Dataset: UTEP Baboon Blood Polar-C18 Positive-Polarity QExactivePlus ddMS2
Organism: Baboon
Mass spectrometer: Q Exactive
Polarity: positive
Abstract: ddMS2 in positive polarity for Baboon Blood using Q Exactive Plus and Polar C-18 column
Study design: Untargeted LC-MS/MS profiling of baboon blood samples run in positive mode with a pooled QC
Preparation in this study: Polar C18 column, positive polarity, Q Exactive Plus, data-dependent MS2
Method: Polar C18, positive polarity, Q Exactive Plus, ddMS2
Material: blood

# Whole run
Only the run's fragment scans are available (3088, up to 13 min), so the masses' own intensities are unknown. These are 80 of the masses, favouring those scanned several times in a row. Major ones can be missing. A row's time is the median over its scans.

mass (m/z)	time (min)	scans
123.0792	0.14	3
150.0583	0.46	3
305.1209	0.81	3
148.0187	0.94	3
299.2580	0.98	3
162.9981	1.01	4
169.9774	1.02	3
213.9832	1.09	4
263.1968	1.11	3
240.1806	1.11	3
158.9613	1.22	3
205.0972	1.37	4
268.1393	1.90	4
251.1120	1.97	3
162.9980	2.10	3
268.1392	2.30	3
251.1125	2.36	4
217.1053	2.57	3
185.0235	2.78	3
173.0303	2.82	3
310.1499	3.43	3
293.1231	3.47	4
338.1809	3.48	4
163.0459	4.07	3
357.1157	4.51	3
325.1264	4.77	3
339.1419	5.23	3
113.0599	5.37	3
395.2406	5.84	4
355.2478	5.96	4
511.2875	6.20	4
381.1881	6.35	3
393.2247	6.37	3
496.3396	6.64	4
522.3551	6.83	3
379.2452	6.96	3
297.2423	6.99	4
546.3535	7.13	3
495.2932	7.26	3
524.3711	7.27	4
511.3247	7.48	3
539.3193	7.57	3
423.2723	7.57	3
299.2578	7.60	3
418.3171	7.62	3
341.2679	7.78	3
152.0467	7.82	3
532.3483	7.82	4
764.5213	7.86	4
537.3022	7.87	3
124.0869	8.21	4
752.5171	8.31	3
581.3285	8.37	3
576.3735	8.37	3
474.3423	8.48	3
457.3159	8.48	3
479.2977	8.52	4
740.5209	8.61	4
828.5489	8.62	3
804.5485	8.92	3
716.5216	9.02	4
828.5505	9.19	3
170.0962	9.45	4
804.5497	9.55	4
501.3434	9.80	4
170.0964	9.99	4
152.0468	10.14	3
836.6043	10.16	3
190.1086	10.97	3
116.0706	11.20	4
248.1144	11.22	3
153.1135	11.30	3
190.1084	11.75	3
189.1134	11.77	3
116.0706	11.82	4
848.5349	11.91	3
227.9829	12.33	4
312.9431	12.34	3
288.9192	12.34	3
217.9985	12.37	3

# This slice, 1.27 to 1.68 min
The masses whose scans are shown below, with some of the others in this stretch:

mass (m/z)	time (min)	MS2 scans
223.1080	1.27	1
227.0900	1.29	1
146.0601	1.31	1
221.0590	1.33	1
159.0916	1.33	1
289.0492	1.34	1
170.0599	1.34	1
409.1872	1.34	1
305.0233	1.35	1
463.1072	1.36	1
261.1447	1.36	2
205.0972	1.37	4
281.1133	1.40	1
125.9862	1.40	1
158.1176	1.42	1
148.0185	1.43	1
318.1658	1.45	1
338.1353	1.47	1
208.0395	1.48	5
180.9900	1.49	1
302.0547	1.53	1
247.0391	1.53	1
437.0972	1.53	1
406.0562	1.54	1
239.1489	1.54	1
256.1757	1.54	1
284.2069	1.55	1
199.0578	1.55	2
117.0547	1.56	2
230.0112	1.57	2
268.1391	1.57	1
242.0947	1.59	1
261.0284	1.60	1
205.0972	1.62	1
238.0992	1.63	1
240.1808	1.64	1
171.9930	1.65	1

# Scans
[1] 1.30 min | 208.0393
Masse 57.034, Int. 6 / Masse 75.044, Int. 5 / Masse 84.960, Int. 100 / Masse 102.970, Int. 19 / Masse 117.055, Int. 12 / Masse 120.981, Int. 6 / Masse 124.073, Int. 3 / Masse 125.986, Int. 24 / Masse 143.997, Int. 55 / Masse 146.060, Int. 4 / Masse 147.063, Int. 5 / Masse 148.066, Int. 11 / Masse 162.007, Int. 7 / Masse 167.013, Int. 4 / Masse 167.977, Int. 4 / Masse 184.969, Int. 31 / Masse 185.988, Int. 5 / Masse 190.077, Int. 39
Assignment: Fragments with one fitting formula: 117.055 C5H9O3+, 57.034 C3H5O+.

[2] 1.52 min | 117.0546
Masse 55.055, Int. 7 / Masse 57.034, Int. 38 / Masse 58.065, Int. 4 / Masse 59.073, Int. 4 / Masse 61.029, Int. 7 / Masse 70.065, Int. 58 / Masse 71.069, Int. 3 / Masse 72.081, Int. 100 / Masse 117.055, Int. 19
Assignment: Precursor loses C2H4O2 to 57.034. Fragments with one fitting formula: 61.029 C2H5O2+, 57.034 C3H5O+, 55.055 C4H7+.

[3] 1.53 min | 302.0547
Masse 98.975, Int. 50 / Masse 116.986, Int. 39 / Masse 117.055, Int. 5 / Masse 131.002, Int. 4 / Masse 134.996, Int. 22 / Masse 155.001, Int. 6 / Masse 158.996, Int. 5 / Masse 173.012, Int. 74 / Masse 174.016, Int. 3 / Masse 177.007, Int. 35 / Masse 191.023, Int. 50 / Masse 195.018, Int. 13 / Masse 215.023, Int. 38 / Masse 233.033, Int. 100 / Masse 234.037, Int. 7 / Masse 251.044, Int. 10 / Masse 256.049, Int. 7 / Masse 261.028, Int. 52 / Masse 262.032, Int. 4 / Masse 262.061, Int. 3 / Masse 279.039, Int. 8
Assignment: Likely metal adduct ion. (p = 0.68)

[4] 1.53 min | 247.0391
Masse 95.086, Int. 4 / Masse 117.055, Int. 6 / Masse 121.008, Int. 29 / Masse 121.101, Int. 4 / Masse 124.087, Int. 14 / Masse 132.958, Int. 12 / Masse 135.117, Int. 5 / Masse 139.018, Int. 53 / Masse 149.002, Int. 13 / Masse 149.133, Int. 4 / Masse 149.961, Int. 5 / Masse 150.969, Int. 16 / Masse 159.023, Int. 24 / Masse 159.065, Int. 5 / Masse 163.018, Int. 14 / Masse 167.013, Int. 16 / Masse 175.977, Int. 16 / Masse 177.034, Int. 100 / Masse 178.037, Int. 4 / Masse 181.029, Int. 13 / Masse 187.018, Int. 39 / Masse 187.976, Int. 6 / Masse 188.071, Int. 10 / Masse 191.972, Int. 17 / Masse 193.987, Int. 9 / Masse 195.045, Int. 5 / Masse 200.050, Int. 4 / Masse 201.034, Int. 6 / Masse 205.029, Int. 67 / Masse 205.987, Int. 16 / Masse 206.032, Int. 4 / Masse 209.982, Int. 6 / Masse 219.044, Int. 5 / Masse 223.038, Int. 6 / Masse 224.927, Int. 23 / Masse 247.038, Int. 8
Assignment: Precursor loses C2H2O to 205.029, C2H4O2 to 187.018. Fragments with one fitting formula: 117.055 C5H9O3+.

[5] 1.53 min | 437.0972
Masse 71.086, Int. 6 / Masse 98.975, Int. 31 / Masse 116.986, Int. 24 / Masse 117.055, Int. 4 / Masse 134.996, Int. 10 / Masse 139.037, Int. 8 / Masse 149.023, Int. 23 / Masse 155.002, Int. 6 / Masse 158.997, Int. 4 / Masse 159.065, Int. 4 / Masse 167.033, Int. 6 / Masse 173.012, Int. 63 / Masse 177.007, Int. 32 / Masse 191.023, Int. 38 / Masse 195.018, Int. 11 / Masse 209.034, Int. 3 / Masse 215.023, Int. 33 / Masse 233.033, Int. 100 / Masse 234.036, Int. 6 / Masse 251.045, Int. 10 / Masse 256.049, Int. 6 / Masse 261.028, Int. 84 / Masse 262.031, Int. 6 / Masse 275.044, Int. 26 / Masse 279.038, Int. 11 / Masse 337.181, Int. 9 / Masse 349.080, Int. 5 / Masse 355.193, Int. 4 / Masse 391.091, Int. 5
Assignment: Ranked ion formulas (unconfirmed): C13H27O12P2+ 0.26; C14H21N4O10S+ 0.21; C18H23NaO9P+ 0.20. Precursor loses C6H10O5 to 275.044. Fragments with one fitting formula: 71.086 C5H11+.

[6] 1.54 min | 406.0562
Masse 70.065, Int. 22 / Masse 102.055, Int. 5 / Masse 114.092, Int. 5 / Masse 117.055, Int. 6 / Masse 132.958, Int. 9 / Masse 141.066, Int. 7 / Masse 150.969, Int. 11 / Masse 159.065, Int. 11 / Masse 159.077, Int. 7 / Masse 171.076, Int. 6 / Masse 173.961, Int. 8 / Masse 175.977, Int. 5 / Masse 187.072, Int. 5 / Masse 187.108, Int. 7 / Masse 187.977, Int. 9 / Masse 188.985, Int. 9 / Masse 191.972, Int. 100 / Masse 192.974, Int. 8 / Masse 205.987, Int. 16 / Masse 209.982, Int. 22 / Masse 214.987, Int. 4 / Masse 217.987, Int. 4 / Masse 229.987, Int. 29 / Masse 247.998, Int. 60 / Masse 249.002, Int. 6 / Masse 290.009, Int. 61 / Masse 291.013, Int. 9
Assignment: Likely inorganic or metal-containing ion. (p = 0.80)

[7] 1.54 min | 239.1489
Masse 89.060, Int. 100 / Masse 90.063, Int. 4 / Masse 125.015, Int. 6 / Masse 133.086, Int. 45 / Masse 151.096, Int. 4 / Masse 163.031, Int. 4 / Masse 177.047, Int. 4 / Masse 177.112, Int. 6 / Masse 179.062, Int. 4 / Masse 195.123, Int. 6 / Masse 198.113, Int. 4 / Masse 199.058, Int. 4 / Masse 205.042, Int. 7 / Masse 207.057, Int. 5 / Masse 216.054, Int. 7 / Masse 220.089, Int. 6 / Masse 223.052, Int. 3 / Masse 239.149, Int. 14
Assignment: [M+H]+ of C10H22O6; best candidate, uncertain: pentaethylene glycol, OCCOCCOCCOCCOCCO. (p = 0.53). Likely class: Organooxygen compounds.
Ranked candidates for C10H22O6 [M+H]+:
0.53 pentaethylene glycol, OCCOCCOCCOCCOCCO
0.47 none of these
Fragment ions:
m/z 239.149 C10H23O6+ precursor
m/z 195.123 C8H19O5+ loss of C2H4O
m/z 177.112 C8H17O4+ loss of C2H6O2
m/z 133.086 C6H13O3+ loss of C4H10O3
m/z 89.060 C4H9O2+ loss of C6H14O4

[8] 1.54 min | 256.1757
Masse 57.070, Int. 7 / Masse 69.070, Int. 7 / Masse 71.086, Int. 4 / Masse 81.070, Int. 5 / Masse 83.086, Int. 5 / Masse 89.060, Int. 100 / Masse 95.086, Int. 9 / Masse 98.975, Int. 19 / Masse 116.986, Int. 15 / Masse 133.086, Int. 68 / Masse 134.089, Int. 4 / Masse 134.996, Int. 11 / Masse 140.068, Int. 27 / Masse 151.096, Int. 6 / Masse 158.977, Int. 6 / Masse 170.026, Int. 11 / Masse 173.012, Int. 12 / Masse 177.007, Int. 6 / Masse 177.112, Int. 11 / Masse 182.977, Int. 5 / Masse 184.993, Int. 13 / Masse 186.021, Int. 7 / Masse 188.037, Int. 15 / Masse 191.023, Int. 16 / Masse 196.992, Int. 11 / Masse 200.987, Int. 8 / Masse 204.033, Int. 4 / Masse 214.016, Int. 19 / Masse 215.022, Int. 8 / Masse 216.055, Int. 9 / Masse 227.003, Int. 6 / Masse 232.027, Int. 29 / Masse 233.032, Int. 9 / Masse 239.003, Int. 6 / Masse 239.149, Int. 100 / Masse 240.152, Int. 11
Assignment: Appears at about the same time as scan 7, and the two masses fit one molecule, C10H22O6, as [M+H]+ there and [M+NH4]+ here. The ion is then C10H26NO6+.
Ranked candidates for C10H22O6 [M+NH4]+:
0.22 pentaethylene glycol, OCCOCCOCCOCCOCCO
0.78 none of these
Fragment ions:
m/z 239.149 C10H23O6+ loss of NH3
m/z 177.112 C8H17O4+
m/z 151.096 C6H15O4+ loss of C4H11NO2
m/z 133.086 C6H13O3+
m/z 95.086 C7H11+
m/z 89.060 C4H9O2+
m/z 83.086 C6H11+
m/z 81.070 C6H9+
m/z 69.070 C5H9+
m/z 57.070 C4H9+

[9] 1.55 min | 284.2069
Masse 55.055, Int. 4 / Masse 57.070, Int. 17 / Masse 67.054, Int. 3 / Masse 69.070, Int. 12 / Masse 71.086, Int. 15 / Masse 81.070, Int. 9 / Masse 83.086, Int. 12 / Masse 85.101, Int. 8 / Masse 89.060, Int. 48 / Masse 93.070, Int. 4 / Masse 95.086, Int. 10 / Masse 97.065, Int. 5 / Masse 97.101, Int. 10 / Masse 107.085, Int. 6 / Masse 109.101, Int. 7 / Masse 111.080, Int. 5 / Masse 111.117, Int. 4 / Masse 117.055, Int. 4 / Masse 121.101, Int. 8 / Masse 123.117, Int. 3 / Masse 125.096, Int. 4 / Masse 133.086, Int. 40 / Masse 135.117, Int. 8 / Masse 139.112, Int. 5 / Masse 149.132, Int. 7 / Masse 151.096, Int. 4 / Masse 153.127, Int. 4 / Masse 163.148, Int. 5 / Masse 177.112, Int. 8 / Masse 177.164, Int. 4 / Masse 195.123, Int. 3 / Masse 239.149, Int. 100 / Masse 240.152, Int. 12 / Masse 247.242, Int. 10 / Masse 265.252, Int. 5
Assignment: Likely formula C12H26O6 ([M+NH4]+, ion C12H30NO6+). (p = 0.86).
Ranked candidates for C12H26O6 [M+NH4]+:
0.11 3,6,9,12,15-Pentaoxaheptadecan-1-ol, CCOCCOCCOCCOCCOCCO
0.89 none of these
Fragment ions:
m/z 239.149 C10H23O6+ loss of C2H7N
m/z 149.132 C11H17+
m/z 139.112 C9H15O+
m/z 135.117 C10H15+
m/z 133.086 C6H13O3+
m/z 125.096 C8H13O+
m/z 121.101 C9H13+
m/z 111.117 C8H15+
m/z 111.080 C7H11O+
m/z 109.101 C8H13+
m/z 107.085 C8H11+
m/z 97.101 C7H13+
m/z 97.065 C6H9O+
m/z 95.086 C7H11+
m/z 93.070 C7H9+
m/z 89.060 C4H9O2+
m/z 85.101 C6H13+
m/z 83.086 C6H11+
m/z 81.070 C6H9+
m/z 71.086 C5H11+
m/z 69.070 C5H9+
m/z 57.070 C4H9+
m/z 55.055 C4H7+

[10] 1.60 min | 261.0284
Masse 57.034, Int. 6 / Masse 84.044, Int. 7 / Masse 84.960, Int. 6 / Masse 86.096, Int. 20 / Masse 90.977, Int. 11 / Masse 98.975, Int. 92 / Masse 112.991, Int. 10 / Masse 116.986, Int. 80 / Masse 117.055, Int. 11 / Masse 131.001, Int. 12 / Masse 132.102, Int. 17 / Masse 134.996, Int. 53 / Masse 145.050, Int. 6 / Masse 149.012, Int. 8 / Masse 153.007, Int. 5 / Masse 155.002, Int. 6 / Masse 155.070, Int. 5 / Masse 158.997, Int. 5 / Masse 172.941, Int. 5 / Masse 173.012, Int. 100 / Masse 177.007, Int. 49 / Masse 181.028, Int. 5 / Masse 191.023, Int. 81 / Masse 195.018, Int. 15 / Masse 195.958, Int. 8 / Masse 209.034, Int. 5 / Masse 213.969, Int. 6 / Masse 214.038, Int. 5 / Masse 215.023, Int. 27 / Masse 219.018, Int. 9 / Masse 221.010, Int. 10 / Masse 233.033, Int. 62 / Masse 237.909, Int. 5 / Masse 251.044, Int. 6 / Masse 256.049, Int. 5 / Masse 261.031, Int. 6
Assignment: Probably not a sample metabolite as such: calcium adduct ion, CaC8H13O7+. (p = 0.82)

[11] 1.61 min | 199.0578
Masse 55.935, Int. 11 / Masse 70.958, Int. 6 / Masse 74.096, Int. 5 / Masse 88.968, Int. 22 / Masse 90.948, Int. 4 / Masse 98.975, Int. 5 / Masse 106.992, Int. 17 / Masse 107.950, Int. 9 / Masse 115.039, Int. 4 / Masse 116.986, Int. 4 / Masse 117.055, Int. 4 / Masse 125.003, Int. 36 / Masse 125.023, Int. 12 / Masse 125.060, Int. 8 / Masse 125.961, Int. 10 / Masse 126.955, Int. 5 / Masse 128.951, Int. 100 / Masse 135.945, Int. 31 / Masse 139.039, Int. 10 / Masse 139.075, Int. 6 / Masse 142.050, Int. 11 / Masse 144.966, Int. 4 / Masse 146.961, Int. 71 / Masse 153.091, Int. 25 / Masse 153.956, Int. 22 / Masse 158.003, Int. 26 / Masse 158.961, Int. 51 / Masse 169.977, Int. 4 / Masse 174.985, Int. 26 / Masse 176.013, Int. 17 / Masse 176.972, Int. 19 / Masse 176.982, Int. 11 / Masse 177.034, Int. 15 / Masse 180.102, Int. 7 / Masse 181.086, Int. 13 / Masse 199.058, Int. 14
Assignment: Fragments with one fitting formula: 142.050 C6H8NO3+, 125.023 C6H5O3+.

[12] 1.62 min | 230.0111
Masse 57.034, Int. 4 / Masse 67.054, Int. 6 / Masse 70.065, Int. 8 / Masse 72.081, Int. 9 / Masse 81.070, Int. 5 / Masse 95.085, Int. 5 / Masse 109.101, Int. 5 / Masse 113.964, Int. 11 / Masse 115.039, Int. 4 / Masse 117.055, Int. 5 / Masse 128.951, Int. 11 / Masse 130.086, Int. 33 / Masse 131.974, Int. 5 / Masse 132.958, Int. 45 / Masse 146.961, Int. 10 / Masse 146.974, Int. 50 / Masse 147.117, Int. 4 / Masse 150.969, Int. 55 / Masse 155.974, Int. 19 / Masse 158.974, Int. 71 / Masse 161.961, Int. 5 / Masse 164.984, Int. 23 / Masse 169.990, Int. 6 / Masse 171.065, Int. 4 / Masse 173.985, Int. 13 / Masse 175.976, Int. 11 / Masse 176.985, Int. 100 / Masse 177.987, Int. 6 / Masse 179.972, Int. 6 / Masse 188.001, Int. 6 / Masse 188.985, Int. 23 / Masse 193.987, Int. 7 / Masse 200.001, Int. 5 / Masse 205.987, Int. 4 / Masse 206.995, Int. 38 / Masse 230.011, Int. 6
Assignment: Likely inorganic or metal-containing ion. (p = 0.80)

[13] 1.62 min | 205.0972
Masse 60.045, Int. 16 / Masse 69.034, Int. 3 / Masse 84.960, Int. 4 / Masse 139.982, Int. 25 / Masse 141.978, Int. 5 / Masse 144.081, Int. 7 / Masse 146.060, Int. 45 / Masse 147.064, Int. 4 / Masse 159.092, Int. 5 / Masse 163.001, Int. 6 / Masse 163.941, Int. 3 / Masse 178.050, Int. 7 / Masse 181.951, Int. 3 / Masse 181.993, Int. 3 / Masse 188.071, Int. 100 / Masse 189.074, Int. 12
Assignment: [M+H]+ of C11H12N2O2; best candidate, uncertain: Tryptophan, NC(Cc1c[nH]c2ccccc12)C(=O)O. (p = 0.62).
Ranked candidates for C11H12N2O2 [M+H]+:
0.62 Tryptophan, NC(Cc1c[nH]c2ccccc12)C(=O)O
0.03 2-(1H-indol-3-ylmethylamino)acetic acid, O=C(O)CNCc1c[nH]c2ccccc12
0.35 none of these
Fragment ions:
m/z 188.071 C11H10NO2+ loss of NH3
m/z 159.092 C10H11N2+ loss of CH2O2
m/z 146.060 C9H8NO+ loss of C2H5NO
m/z 144.081 C10H10N+ loss of CH3NO2
m/z 60.045 C2H6NO+ loss of C9H7NO

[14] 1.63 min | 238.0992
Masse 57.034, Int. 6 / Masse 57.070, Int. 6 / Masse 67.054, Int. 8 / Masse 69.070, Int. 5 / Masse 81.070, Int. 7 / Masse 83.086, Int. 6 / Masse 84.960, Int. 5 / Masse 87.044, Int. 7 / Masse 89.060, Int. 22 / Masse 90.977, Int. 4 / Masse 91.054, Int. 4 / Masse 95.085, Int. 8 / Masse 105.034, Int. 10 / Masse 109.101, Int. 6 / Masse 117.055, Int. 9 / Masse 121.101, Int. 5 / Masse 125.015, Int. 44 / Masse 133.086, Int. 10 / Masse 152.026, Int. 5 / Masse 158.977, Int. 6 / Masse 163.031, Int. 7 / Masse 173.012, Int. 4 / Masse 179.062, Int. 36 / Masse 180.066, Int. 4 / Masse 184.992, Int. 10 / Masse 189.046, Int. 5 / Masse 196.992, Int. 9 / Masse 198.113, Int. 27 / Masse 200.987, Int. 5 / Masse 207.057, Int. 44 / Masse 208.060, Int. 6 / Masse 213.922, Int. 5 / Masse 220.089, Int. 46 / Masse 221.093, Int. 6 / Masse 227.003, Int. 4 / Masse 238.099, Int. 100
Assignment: [M+H]+ of C13H16ClNO, probably Ketamine, CNC1(c2ccccc2Cl)CCCCC1=O. (p = 0.79). Likely class: Benzene and substituted derivatives.
Ranked candidates for C13H16ClNO [M+H]+:
0.79 Ketamine, CNC1(c2ccccc2Cl)CCCCC1=O
0.05 1-(2-Chloro-N-methylbenzimidoyl)cyclopentanol, CN=C(c1ccccc1Cl)C1(O)CCCC1
0.04 1-(2-chlorophenyl)-2-methyliminocyclohexan-1-ol, CN=C1CCCCC1(O)c1ccccc1Cl
0.12 none of these
Fragment ions:
m/z 238.099 C13H17ClNO+ precursor
m/z 220.089 C13H15ClN+ loss of H2O
m/z 207.057 C12H12ClO+ loss of CH5N
m/z 189.046 C12H10Cl+
m/z 179.062 C11H12Cl+ loss of C2H5NO
m/z 163.031 C10H8Cl+ loss of C3H9NO
m/z 152.026 C8H7ClN+ loss of C5H10O
m/z 125.015 C7H6Cl+ chlorobenzyl
m/z 121.101 C9H13+ loss of C4H4ClNO
m/z 109.101 C8H13+ loss of C5H4ClNO
m/z 105.034 C7H5O+ loss of C6H12ClN
m/z 95.085 C7H11+ loss of C6H6ClNO
m/z 91.054 C7H7+ loss of C6H10ClNO
m/z 83.086 C6H11+ loss of C7H6ClNO
m/z 81.070 C6H9+ loss of C7H8ClNO
m/z 69.070 C5H9+ loss of C8H8ClNO
m/z 67.054 C5H7+ loss of C8H10ClNO
m/z 57.070 C4H9+ loss of C9H8ClNO
m/z 57.034 C3H5O+ loss of C10H12ClN

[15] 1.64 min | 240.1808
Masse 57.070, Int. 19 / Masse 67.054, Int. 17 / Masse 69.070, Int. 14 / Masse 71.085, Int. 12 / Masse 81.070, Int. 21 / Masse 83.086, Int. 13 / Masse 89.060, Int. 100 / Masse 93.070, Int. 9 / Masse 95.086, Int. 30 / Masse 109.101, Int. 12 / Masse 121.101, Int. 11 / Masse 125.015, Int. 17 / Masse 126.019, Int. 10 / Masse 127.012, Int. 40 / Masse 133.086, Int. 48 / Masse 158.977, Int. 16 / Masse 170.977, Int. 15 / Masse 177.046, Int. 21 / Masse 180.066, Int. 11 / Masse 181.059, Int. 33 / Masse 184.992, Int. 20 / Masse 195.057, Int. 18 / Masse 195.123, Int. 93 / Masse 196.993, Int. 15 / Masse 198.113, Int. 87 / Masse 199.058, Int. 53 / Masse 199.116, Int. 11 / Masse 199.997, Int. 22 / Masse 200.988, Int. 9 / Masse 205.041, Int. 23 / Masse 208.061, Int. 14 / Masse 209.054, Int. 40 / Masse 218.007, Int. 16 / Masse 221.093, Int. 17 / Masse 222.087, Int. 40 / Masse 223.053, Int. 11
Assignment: Ion formula probably C10H26NO5+. This spectrum alone may not be enough to confirm it. Some main peaks are unassigned, so the spectrum may be mixed.

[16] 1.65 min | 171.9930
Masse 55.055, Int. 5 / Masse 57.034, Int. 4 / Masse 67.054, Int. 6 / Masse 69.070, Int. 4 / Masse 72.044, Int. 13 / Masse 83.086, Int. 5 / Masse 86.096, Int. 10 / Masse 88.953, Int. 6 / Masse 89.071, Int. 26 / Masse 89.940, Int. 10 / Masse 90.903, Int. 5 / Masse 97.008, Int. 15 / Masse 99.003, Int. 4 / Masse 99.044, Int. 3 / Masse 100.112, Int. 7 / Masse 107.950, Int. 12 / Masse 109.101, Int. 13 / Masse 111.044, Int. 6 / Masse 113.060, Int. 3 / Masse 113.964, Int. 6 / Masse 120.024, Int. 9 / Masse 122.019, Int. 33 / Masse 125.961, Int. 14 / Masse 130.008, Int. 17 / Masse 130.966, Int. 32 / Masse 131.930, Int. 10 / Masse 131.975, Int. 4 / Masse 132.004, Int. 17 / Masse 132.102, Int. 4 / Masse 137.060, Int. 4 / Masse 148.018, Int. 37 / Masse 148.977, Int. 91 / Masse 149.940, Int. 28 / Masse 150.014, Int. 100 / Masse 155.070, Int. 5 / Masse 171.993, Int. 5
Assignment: Likely inorganic or metal-containing ion. (p = 0.80)

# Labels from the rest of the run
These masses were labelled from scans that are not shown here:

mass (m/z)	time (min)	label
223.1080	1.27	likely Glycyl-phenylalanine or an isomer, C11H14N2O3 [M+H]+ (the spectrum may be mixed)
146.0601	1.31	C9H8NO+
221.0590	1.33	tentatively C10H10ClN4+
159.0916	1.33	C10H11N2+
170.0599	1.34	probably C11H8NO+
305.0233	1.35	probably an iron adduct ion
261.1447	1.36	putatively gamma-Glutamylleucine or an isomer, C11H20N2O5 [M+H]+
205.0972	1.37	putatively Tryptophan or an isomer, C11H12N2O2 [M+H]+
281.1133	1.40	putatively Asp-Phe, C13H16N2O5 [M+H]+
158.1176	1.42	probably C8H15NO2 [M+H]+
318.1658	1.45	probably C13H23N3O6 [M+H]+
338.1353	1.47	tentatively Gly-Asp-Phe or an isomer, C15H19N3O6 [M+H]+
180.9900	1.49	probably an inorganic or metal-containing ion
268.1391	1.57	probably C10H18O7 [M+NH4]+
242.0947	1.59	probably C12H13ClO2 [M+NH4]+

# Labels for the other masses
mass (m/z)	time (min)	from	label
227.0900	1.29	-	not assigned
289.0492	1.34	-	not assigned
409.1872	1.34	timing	probably [2M+H]+ of the molecule that gives 205.0972 (putatively Tryptophan or an isomer)
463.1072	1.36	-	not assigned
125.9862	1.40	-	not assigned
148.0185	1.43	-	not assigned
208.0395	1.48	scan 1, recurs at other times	not assigned (perhaps background, or a peak's tail)
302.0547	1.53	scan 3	probably a metal adduct ion
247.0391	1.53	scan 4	not assigned
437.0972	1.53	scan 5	not assigned
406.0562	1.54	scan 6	probably an inorganic or metal-containing ion
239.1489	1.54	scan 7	tentatively pentaethylene glycol, C10H22O6 [M+H]+, usually a lab contaminant
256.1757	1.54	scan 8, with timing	probably [M+NH4]+ of the molecule that gives 239.1489 (tentatively pentaethylene glycol), usually a lab contaminant
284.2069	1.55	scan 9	probably C12H26O6 [M+NH4]+
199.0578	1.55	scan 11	not assigned
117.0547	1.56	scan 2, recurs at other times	not assigned (perhaps background, or a peak's tail)
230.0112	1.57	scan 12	probably an inorganic or metal-containing ion
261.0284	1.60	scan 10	probably a calcium adduct ion
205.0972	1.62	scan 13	tentatively Tryptophan, C11H12N2O2 [M+H]+
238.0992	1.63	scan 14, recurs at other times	likely Ketamine, C13H16ClNO [M+H]+ (perhaps background, or a peak's tail)
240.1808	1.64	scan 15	tentatively C10H26NO5+ (the spectrum may be mixed)
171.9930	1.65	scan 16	probably an inorganic or metal-containing ion

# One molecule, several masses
- At 1.37 min, 2 masses probably come from one molecule, putatively Tryptophan or an isomer (C11H12N2O2): 205.0972 [M+H]+ and 409.1872 [2M+H]+.
- At 1.54 min, 2 masses probably come from one molecule, tentatively pentaethylene glycol (C10H22O6), usually a lab contaminant: 239.1489 [M+H]+ and 256.1757 [M+NH4]+.